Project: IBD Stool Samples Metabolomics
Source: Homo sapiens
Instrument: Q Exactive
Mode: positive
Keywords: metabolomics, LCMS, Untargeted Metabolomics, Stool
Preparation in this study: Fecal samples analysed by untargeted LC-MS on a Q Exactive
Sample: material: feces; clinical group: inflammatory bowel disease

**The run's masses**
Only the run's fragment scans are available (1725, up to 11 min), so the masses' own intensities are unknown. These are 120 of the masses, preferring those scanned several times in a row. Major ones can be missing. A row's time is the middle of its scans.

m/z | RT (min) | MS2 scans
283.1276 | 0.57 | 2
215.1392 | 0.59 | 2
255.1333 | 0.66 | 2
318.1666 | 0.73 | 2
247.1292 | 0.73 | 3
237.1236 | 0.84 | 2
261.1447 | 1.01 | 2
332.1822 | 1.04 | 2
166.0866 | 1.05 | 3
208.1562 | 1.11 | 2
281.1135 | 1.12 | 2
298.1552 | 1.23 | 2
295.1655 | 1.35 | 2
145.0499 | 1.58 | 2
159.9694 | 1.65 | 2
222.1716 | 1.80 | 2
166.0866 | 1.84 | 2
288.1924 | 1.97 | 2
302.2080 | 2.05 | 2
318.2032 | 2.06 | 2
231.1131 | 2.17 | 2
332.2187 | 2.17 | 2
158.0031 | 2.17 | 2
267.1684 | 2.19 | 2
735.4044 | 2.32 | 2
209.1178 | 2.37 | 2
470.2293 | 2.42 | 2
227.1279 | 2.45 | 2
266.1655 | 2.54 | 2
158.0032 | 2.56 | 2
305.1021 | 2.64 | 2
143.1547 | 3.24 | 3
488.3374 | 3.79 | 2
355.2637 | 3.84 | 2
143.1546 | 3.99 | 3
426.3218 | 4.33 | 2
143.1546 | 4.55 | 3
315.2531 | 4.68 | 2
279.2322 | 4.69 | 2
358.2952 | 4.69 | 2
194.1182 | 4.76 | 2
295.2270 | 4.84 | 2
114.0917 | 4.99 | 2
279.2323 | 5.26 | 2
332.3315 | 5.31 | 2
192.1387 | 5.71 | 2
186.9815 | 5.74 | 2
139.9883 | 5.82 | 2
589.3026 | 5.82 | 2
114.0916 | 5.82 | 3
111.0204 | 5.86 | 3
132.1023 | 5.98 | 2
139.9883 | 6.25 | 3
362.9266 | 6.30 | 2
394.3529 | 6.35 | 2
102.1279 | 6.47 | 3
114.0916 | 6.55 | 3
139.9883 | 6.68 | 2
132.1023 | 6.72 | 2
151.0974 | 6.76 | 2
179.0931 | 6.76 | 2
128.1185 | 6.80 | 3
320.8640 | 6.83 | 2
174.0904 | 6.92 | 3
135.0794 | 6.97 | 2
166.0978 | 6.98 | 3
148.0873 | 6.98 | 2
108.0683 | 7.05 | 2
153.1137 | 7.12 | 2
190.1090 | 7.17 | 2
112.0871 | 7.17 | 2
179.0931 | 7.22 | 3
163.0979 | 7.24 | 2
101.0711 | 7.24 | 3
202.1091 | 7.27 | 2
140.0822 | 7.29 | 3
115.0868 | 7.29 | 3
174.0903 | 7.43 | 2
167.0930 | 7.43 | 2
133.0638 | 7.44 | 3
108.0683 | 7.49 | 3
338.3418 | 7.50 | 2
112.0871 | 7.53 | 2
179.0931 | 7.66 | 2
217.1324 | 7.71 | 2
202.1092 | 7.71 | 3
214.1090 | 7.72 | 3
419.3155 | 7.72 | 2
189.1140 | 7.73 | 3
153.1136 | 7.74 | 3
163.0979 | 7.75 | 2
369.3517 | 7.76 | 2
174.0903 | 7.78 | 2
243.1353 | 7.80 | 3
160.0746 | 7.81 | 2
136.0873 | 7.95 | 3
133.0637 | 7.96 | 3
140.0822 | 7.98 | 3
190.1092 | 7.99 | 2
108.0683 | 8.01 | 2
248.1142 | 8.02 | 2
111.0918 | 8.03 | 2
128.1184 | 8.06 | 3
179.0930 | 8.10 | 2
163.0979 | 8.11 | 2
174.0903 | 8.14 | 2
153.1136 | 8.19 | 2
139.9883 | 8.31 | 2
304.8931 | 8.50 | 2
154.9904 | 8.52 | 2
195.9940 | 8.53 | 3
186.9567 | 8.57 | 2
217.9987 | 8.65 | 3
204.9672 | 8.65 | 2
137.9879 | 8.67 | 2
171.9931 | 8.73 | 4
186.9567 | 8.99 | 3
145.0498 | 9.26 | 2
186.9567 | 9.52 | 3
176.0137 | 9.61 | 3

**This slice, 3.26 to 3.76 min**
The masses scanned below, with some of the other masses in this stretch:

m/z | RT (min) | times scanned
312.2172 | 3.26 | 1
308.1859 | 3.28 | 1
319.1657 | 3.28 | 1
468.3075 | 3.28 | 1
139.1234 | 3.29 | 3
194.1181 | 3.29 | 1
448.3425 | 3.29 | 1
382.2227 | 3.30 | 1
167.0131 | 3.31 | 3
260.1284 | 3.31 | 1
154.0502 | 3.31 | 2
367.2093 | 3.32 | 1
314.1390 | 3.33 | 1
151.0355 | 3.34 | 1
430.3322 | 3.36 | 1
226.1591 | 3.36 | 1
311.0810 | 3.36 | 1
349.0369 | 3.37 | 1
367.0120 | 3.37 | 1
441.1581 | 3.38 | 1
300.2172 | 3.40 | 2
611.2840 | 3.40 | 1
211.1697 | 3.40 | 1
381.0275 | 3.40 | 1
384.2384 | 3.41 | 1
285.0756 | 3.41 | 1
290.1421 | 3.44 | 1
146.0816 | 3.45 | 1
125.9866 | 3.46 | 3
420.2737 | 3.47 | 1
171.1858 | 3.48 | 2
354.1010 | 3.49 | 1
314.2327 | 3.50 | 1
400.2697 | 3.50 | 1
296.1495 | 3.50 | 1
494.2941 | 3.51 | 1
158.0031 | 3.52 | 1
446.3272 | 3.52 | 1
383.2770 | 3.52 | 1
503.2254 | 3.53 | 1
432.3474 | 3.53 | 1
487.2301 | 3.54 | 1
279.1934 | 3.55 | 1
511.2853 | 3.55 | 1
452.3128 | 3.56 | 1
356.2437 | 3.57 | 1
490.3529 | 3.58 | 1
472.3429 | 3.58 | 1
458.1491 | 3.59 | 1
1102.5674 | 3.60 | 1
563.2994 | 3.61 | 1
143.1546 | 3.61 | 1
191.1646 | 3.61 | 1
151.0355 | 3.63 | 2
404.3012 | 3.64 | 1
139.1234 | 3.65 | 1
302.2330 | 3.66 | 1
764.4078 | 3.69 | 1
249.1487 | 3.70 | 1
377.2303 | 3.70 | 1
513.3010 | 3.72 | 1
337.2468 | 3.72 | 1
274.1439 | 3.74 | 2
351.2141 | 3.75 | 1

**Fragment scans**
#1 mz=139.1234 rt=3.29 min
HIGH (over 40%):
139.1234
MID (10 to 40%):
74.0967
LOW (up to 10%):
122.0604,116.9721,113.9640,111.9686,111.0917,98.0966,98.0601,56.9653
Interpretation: Ion formula probably C8H15N2+. The call may need more than this one scan.

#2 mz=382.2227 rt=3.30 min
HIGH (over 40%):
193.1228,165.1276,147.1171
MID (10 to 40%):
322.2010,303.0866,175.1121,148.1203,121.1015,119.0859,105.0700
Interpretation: Ion C20H32NO6+, likely [M+H]+ of C20H31NO6; structure open.
Peak assignments:
  m/z 105.0700 C8H9+
  m/z 119.0859 C9H11+
  m/z 121.1015 C9H13+
  m/z 147.1171 C11H15+
  m/z 165.1276 C11H17O+
  m/z 175.1121 C12H15O+
  m/z 193.1228 C12H17O2+ (C8H15NO4 lost)
  m/z 322.2010 C18H28NO4+ (C2H4O2 lost)

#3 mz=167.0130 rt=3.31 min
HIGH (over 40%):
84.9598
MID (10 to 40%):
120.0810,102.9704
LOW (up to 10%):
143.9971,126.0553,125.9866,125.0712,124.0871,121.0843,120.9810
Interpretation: Probably not a sample metabolite as such: calcium adduct ion, CaC5H7N2O2+.

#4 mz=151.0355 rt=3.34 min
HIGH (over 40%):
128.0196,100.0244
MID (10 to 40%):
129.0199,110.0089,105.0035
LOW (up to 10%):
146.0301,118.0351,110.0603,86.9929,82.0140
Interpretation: Probably not a sample metabolite as such: magnesium adduct ion, MgC5H7N2O2+.

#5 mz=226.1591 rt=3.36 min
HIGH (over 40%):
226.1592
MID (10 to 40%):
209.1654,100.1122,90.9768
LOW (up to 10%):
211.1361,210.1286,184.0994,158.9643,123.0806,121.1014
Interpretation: Ion formula probably C16H20N+.
Peak assignments:
  m/z 100.1122 C6H14N+ (C10H6 lost)
  m/z 121.1014 C9H13+ (C7H7N lost)
  m/z 210.1286 C15H16N+ (CH4 lost)
  m/z 226.1592 precursor

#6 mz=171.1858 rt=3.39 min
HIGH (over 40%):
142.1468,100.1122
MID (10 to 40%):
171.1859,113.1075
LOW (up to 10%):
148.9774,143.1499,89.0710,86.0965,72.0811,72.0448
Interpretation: Ion C10H23N2+, likely [M+H]+ of C10H22N2; structure open.
Ranked candidates for C10H22N2 [M+H]+:
  N,N,N',N'-tetraethylethene-1,2-diamine, CCN(C=CN(CC)CC)CC (0.17)
  other (0.83)
Peak assignments:
  m/z 72.0811 C4H10N+ (C6H13N lost)
  m/z 86.0965 C5H12N+ (C5H11N lost)
  m/z 100.1122 C6H14N+ (C4H9N lost)
  m/z 113.1075 C6H13N2+ (C4H10 lost)
  m/z 171.1859 precursor

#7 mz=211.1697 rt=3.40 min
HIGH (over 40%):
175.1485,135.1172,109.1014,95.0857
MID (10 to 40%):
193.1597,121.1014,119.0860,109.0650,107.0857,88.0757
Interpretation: Precursor loses H2O to 193.1597, 2 H2O to 175.1485. Fragments with one fitting formula: 135.1172 C10H15+, 121.1014 C9H13+, 109.1014 C8H13+, 109.0650 C7H9O+, 107.0857 C8H11+, 95.0857 C7H11+.

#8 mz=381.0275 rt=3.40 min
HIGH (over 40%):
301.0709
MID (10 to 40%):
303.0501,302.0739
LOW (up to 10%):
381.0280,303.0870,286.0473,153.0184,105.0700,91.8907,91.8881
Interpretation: Precursor loses SO3 to 301.0709. Ranked ion formulas (unconfirmed): C16H13O9S+, score 0.73. The first would be C16H12O9S as [M+H]+. If C16H13O9S+: fragments: 303.0501 C15H11O7+, 301.0709 C16H13O6+, 153.0184 C7H5O4+, 105.0700 C8H9+.

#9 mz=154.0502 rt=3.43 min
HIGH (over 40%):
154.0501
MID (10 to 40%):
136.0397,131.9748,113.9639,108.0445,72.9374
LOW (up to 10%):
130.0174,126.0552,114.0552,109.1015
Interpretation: Ion C7H8NO3+, likely [M+H]+ of C7H7NO3; structure open.

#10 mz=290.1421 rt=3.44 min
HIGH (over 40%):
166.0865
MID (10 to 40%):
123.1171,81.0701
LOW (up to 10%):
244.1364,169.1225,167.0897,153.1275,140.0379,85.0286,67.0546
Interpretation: Ion C13H24NO4S+, likely [M+H]+ of C13H23NO4S; structure open. Class: Carboxylic acids and derivatives.
Peak assignments:
  m/z 67.0546 C5H7+
  m/z 81.0701 C6H9+
  m/z 85.0286 C4H5O2+
  m/z 123.1171 C9H15+ (C4H9NO4S lost)
  m/z 140.0379 C3H10NO3S+ (C10H14O lost)
  m/z 153.1275 C10H17O+ (C3H7NO3S lost)
  m/z 166.0865 C9H12NO2+
  m/z 169.1225 C10H17O2+ (C3H7NO2S lost)
  m/z 244.1364 C12H22NO2S+ (CH2O2 lost)

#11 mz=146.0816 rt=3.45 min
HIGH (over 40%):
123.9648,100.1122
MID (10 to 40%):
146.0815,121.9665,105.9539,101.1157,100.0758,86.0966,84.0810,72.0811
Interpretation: Ion formula probably C6H12NO3+. Much of the strong signal is not assigned to this ion.

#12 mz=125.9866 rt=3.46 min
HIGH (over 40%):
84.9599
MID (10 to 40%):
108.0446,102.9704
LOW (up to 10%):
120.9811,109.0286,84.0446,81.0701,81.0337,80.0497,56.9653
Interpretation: Probably not a sample metabolite as such: calcium adduct ion, CaC3H4NO2+.

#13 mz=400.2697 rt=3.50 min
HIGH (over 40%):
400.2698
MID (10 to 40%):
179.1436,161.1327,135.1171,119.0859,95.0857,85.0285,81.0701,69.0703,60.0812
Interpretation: Fragments are those of a acylcarnitine. Mass fits CAR 14:2;O2, C21H37NO6, as [M+H]+.
Peak assignments:
  m/z 60.0812 C3H10N+
  m/z 69.0703 C5H9+
  m/z 81.0701 C6H9+
  m/z 85.0285 C4H5O2+
  m/z 95.0857 C7H11+
  m/z 119.0859 C9H11+
  m/z 135.1171 C10H15+
  m/z 161.1327 C12H17+
  m/z 179.1436 C12H19O+
  m/z 400.2698 precursor

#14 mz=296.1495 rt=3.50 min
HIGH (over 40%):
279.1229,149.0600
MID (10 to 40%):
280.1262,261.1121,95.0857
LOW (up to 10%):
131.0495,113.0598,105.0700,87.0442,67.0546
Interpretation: Ion C15H22NO5+, likely [M+NH4]+ of C15H18O5; structure open.
Ranked candidates for C15H18O5 [M+NH4]+:
  CC(CC(=O)CC(C)c1ccc(C(=O)O)cc1)C(=O)O (in silico) (0.12)
  other (0.88)
Peak assignments:
  m/z 67.0546 C5H7+
  m/z 87.0442 C4H7O2+
  m/z 95.0857 C7H11+
  m/z 105.0700 C8H9+ (C7H13NO5 lost)
  m/z 113.0598 C6H9O2+ (C9H13NO3 lost)
  m/z 131.0495 C9H7O+ (C6H15NO4 lost)
  m/z 149.0600 C9H9O2+ (C6H13NO3 lost)
  m/z 261.1121 C15H17O4+ (H2O + NH3 lost)
  m/z 279.1229 C15H19O5+ (NH3 lost)

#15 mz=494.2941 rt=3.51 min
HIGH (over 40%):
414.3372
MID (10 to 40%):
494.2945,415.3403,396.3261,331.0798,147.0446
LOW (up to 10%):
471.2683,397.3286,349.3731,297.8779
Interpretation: Ion C27H44NO5S+, likely [M+H]+ of C27H43NO5S; structure open.
Peak assignments:
  m/z 147.0446 C9H7O2+
  m/z 396.3261 C27H42NO+ (H2O4S lost)
  m/z 414.3372 C27H44NO2+ (SO3 lost)
  m/z 494.2945 precursor

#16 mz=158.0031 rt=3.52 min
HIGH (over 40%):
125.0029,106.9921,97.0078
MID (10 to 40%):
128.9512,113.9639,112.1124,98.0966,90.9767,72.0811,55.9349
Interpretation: Unassigned.

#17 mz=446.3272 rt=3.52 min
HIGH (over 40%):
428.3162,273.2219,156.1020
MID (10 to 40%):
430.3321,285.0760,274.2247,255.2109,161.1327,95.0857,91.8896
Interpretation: Ion formula C27H44NO4+; adduct and structure open. Class: Steroids and steroid derivatives.
Peak assignments:
  m/z 95.0857 C7H11+
  m/z 156.1020 C8H14NO2+
  m/z 161.1327 C12H17+
  m/z 255.2109 C19H27+ (C8H17NO4 lost)
  m/z 273.2219 C19H29O+ (C8H15NO3 lost)
  m/z 428.3162 C27H42NO3+ (H2O lost)

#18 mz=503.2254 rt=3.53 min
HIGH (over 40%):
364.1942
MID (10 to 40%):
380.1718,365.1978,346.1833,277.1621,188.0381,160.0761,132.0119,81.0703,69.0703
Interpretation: Fragments with one fitting formula: 81.0703 C6H9+, 69.0703 C5H9+.

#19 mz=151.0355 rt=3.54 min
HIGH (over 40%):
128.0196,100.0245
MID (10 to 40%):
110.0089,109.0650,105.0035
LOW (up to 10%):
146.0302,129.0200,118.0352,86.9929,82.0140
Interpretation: Probably not a sample metabolite as such: magnesium adduct ion, MgC5H7N2O2+.

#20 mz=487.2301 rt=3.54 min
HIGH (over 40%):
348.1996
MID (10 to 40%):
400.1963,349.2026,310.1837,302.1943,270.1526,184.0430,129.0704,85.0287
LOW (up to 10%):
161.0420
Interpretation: Ion formula probably C23H39N2O5S2+.
Peak assignments:
  m/z 85.0287 C4H5O2+
  m/z 129.0704 C10H9+
  m/z 161.0420 C10H9S+
  m/z 184.0430 C8H10NO2S+
  m/z 270.1526 C14H24NO2S+
  m/z 302.1943 C19H28NS+ (C4H11NO5S lost)
  m/z 310.1837 C17H28NO2S+ (C6H11NO3S lost)
  m/z 348.1996 C20H30NO2S+ (C3H9NO3S lost)

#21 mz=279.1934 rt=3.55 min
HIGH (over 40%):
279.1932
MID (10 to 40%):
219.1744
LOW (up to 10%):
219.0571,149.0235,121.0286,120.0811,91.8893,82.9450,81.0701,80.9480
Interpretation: Fragments with one fitting formula: 81.0701 C6H9+.

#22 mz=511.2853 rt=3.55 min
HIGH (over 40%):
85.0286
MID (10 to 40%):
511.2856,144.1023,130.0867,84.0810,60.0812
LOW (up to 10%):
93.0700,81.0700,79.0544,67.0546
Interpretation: Fragments with one fitting formula: 144.1023 C7H14NO2+, 130.0867 C6H12NO2+, 93.0700 C7H9+, 85.0286 C4H5O2+, 84.0810 C5H10N+, 81.0700 C6H9+, 79.0544 C6H7+, 67.0546 C5H7+, 60.0812 C3H10N+. Possible markers: 85.0286 (the acylcarnitine marker). Ranked ion formulas (unconfirmed): C26H43N2O6S+, score 0.10.

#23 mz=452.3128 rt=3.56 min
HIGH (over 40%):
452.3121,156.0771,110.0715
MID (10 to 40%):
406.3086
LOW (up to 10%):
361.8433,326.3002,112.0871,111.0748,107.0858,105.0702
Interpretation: Ion C24H42N3O5+, likely [M+H]+ of C24H41N3O5; structure open. Class: Carboxylic acids and derivatives.
Ranked candidates for C24H41N3O5 [M+H]+:
  O=C(O)CCCCCCCCCCCCCCCCC(=O)NC(Cc1cnc[nH]1)C(=O)O (in silico) (0.12)
  O=C(CCCCCCCC1OC1CCCCCCCCO)NC(Cc1cnc[nH]1)C(=O)O (in silico) (0.04)
  other (0.84)
Peak assignments:
  m/z 105.0702 C8H9+
  m/z 107.0858 C8H11+
  m/z 110.0715 C5H8N3+
  m/z 112.0871 C5H10N3+
  m/z 156.0771 C6H10N3O2+
  m/z 452.3121 precursor

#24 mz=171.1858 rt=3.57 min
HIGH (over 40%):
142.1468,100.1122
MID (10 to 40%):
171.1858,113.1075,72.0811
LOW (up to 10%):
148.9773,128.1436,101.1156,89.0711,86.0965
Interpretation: Ion C10H23N2+, likely [M+H]+ of C10H22N2; structure open.
Ranked candidates for C10H22N2 [M+H]+:
  N,N,N',N'-tetraethylethene-1,2-diamine, CCN(C=CN(CC)CC)CC (0.17)
  other (0.83)
Peak assignments:
  m/z 72.0811 C4H10N+ (C6H13N lost)
  m/z 86.0965 C5H12N+ (C5H11N lost)
  m/z 100.1122 C6H14N+ (C4H9N lost)
  m/z 113.1075 C6H13N2+ (C4H10 lost)
  m/z 128.1436 C8H18N+ (C2H5N lost)
  m/z 171.1858 precursor

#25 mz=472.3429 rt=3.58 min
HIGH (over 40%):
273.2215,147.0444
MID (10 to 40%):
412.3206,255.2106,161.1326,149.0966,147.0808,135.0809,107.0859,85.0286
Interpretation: Ion formula probably C29H46NO4+.
Peak assignments:
  m/z 85.0286 C4H5O2+
  m/z 107.0859 C8H11+
  m/z 135.0809 C9H11O+
  m/z 147.0444 C9H7O2+
  m/z 147.0808 C10H11O+
  m/z 149.0966 C10H13O+
  m/z 161.1326 C12H17+
  m/z 255.2106 C19H27+
  m/z 273.2215 C19H29O+ (C10H17NO3 lost)
  m/z 412.3206 C27H42NO2+ (C2H4O2 lost)

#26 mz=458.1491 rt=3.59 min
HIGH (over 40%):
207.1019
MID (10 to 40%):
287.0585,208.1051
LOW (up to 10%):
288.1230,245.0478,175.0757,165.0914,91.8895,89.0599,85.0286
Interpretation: Ion C20H28NO9S+, likely [M+NH4]+ of C20H24O9S; structure open.
Peak assignments:
  m/z 85.0286 C4H5O2+
  m/z 165.0914 C10H13O2+
  m/z 207.1019 C12H15O3+
  m/z 245.0478 C10H13O5S+
  m/z 287.0585 C12H15O6S+ (C8H13NO3 lost)
  m/z 288.1230 C16H18NO4+ (C4H10O5S lost)

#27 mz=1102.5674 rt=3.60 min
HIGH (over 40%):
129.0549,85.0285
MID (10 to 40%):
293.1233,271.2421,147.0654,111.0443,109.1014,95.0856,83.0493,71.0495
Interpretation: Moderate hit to Capsianoside ii, O1C(COC2OC(C)C(O)C(O)C2O)C(O)C(O)C(O)C1OC1C(O)C(C)OC(OCC(C)=CCCC(C)=CCCC(C)=CCCC(C)(C=C)OC2OC(CO)C(O)C(O)C2OC2OC(CO)C(O)C(O)C2O)C1O; C50H84O25 as [M+NH4]+. The formula is firmer than the structure. Compound class: Lipids and lipid-like molecules / Prenol lipids.
Peak assignments:
  m/z 71.0495 C4H7O+
  m/z 83.0493 C5H7O+
  m/z 85.0285 C4H5O2+
  m/z 95.0856 C7H11+
  m/z 109.1014 C8H13+
  m/z 111.0443 C6H7O2+
  m/z 129.0549 C6H9O3+
  m/z 147.0654 C6H11O4+
  m/z 271.2421 C20H31+
  m/z 293.1233 C12H21O8+

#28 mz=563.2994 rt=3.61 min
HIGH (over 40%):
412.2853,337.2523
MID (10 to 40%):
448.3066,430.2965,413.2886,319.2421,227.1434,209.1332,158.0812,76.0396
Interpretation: Ion formula C26H47N2O9S+; adduct and structure open.

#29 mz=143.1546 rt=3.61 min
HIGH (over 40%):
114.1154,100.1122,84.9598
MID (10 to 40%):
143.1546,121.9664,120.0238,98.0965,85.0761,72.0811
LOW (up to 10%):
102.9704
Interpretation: Ion C8H19N2+, likely [M+H]+ of C8H18N2; structure open.
Peak assignments:
  m/z 72.0811 C4H10N+ (C4H9N lost)
  m/z 85.0761 C4H9N2+ (C4H10 lost)
  m/z 98.0965 C6H12N+ (C2H7N lost)
  m/z 100.1122 C6H14N+ (C2H5N lost)
  m/z 143.1546 precursor

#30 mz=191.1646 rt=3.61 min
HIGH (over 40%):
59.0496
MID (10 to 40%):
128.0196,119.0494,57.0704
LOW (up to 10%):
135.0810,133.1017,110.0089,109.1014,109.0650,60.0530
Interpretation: Ion C10H23O3+, likely [M+H]+ of C10H22O3; structure open. Class: Organooxygen compounds.
Ranked candidates for C10H22O3 [M+H]+:
  1-(1-butoxypropan-2-yloxy)propan-2-ol, CCCCOCC(C)OCC(C)O (0.27)
  2-(2-butoxypropoxy)propan-1-ol, CCCCOC(C)COC(C)CO (0.05)
  3-(3-butoxypropoxy)propan-1-ol, CCCCOCCCOCCCO (in silico) (0.03)
  1-(2-butoxypropoxy)propan-2-ol, CCCCOC(C)COCC(C)O (0.03)
  other (0.62)
Peak assignments:
  m/z 57.0704 C4H9+ (C6H14O3 lost)
  m/z 59.0496 C3H7O+ (C7H16O2 lost)

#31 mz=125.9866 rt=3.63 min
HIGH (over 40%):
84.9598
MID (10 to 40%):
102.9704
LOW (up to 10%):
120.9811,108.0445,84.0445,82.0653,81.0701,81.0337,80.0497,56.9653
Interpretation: Probably not a sample metabolite as such: calcium adduct ion, CaC3H4NO2+.

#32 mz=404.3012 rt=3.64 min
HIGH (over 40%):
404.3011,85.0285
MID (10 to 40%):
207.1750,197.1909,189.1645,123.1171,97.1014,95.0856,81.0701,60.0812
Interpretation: acylcarnitine; CAR 14:0;O2; C21H41NO6; [M+H]+.
Peak assignments:
  m/z 60.0812 C3H10N+
  m/z 81.0701 C6H9+
  m/z 85.0285 C4H5O2+
  m/z 95.0856 C7H11+
  m/z 97.1014 C7H13+
  m/z 123.1171 C9H15+
  m/z 189.1645 C14H21+
  m/z 197.1909 C13H25O+
  m/z 207.1750 C14H23O+
  m/z 404.3011 precursor

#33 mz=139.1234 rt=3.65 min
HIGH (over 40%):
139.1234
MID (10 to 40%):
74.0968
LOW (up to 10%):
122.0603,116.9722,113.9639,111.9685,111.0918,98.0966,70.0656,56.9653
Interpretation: Ion formula probably C8H15N2+. The call may need more than this one scan.

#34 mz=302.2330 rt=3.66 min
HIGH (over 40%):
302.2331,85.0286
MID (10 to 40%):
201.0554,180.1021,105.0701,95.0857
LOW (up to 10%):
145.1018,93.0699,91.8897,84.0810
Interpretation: Ion formula C16H32NO4+; adduct and structure open. Class: Fatty Acyls.
Peak assignments:
  m/z 84.0810 C5H10N+
  m/z 85.0286 C4H5O2+
  m/z 93.0699 C7H9+
  m/z 95.0857 C7H11+
  m/z 105.0701 C8H9+
  m/z 145.1018 C11H13+
  m/z 302.2331 precursor

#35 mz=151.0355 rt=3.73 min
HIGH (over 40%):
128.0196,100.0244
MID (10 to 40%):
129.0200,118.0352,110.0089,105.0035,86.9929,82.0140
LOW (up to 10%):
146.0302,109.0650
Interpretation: Probably not a sample metabolite as such: magnesium adduct ion, MgC5H7N2O2+.

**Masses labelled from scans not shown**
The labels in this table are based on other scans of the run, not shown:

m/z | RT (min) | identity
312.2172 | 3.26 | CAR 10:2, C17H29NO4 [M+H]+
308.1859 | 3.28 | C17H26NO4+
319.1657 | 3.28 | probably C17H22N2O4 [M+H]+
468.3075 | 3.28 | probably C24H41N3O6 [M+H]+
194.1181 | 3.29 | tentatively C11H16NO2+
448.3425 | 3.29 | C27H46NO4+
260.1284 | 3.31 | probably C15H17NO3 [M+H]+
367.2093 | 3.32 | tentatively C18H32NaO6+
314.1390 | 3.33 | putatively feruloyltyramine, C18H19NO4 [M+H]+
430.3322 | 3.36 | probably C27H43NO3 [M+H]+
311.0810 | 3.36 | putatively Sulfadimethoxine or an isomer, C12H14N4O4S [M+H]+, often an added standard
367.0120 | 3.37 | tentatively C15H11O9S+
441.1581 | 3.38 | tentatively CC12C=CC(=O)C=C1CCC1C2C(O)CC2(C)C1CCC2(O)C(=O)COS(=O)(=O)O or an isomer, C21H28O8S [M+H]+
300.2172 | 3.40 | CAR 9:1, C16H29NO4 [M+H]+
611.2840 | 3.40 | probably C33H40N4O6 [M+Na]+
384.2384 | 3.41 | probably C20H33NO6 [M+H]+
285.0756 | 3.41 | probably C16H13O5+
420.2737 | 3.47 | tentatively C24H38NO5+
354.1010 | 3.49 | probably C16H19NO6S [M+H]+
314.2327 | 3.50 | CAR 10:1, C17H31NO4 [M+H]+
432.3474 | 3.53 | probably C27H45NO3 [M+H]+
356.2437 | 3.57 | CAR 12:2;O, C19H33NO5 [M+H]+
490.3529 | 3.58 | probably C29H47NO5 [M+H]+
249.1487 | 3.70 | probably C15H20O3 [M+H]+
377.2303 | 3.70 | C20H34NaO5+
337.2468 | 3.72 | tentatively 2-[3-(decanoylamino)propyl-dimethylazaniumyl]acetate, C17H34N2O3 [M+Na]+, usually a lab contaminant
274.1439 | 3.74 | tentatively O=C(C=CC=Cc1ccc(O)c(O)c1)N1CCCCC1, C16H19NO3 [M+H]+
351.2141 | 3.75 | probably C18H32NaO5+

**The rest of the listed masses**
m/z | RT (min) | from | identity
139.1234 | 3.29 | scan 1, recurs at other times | tentatively C8H15N2+ (perhaps background, or a peak's tail)
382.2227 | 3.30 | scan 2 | probably C20H31NO6 [M+H]+
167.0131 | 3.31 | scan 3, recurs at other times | probably a calcium adduct ion (perhaps background, or a peak's tail)
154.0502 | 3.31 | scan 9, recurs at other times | probably C7H7NO3 [M+H]+ (perhaps background, or a peak's tail)
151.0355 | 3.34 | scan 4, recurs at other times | probably a magnesium adduct ion (perhaps background, or a peak's tail)
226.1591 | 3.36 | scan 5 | tentatively C16H20N+
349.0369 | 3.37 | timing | probably [M+K]+ of the molecule that gives 311.0810 (putatively Sulfadimethoxine or an isomer), often an added standard
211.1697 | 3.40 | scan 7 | not assigned
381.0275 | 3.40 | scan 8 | not assigned
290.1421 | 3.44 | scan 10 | probably C13H23NO4S [M+H]+
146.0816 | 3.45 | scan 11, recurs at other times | tentatively C6H12NO3+ (the spectrum may be mixed) (perhaps background, or a peak's tail)
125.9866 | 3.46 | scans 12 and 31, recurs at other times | probably a calcium adduct ion (perhaps background, or a peak's tail)
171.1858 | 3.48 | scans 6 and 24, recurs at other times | probably C10H22N2 [M+H]+ (perhaps background, or a peak's tail)
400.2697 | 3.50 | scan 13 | CAR 14:2;O2, C21H37NO6 [M+H]+
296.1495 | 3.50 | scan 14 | probably C15H18O5 [M+NH4]+
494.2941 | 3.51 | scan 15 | probably C27H43NO5S [M+H]+
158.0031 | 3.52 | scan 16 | not assigned
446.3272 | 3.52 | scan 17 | C27H44NO4+
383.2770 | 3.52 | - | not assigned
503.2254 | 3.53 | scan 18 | not assigned
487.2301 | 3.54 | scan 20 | tentatively C23H39N2O5S2+
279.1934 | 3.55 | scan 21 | not assigned
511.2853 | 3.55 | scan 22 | not assigned
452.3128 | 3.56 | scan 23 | probably C24H41N3O5 [M+H]+
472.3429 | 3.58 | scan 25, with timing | probably [M+H-H2O]+ of the molecule that gives 490.3529 (C29H47NO5)
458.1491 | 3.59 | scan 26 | probably C20H24O9S [M+NH4]+
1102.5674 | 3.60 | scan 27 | tentatively Capsianoside ii or an isomer, C50H84O25 [M+NH4]+
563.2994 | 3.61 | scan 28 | probably C26H47N2O9S+
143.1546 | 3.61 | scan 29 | probably C8H18N2 [M+H]+
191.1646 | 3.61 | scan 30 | probably C10H22O3 [M+H]+
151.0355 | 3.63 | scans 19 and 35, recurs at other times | probably a magnesium adduct ion (perhaps background, or a peak's tail)
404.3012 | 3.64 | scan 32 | CAR 14:0;O2, C21H41NO6 [M+H]+
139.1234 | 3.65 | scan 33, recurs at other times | tentatively C8H15N2+ (perhaps background, or a peak's tail)
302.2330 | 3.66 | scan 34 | C16H32NO4+
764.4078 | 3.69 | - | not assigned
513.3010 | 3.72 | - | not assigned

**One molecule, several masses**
- At 3.36 min, 2 masses probably come from one molecule, putatively Sulfadimethoxine or an isomer (C12H14N4O4S), often an added standard: 311.0810 [M+H]+ and 349.0369 [M+K]+.
- At 3.58 min, 2 masses probably come from one molecule, C29H47NO5: 490.3529 [M+H]+ and 472.3429 [M+H-H2O]+.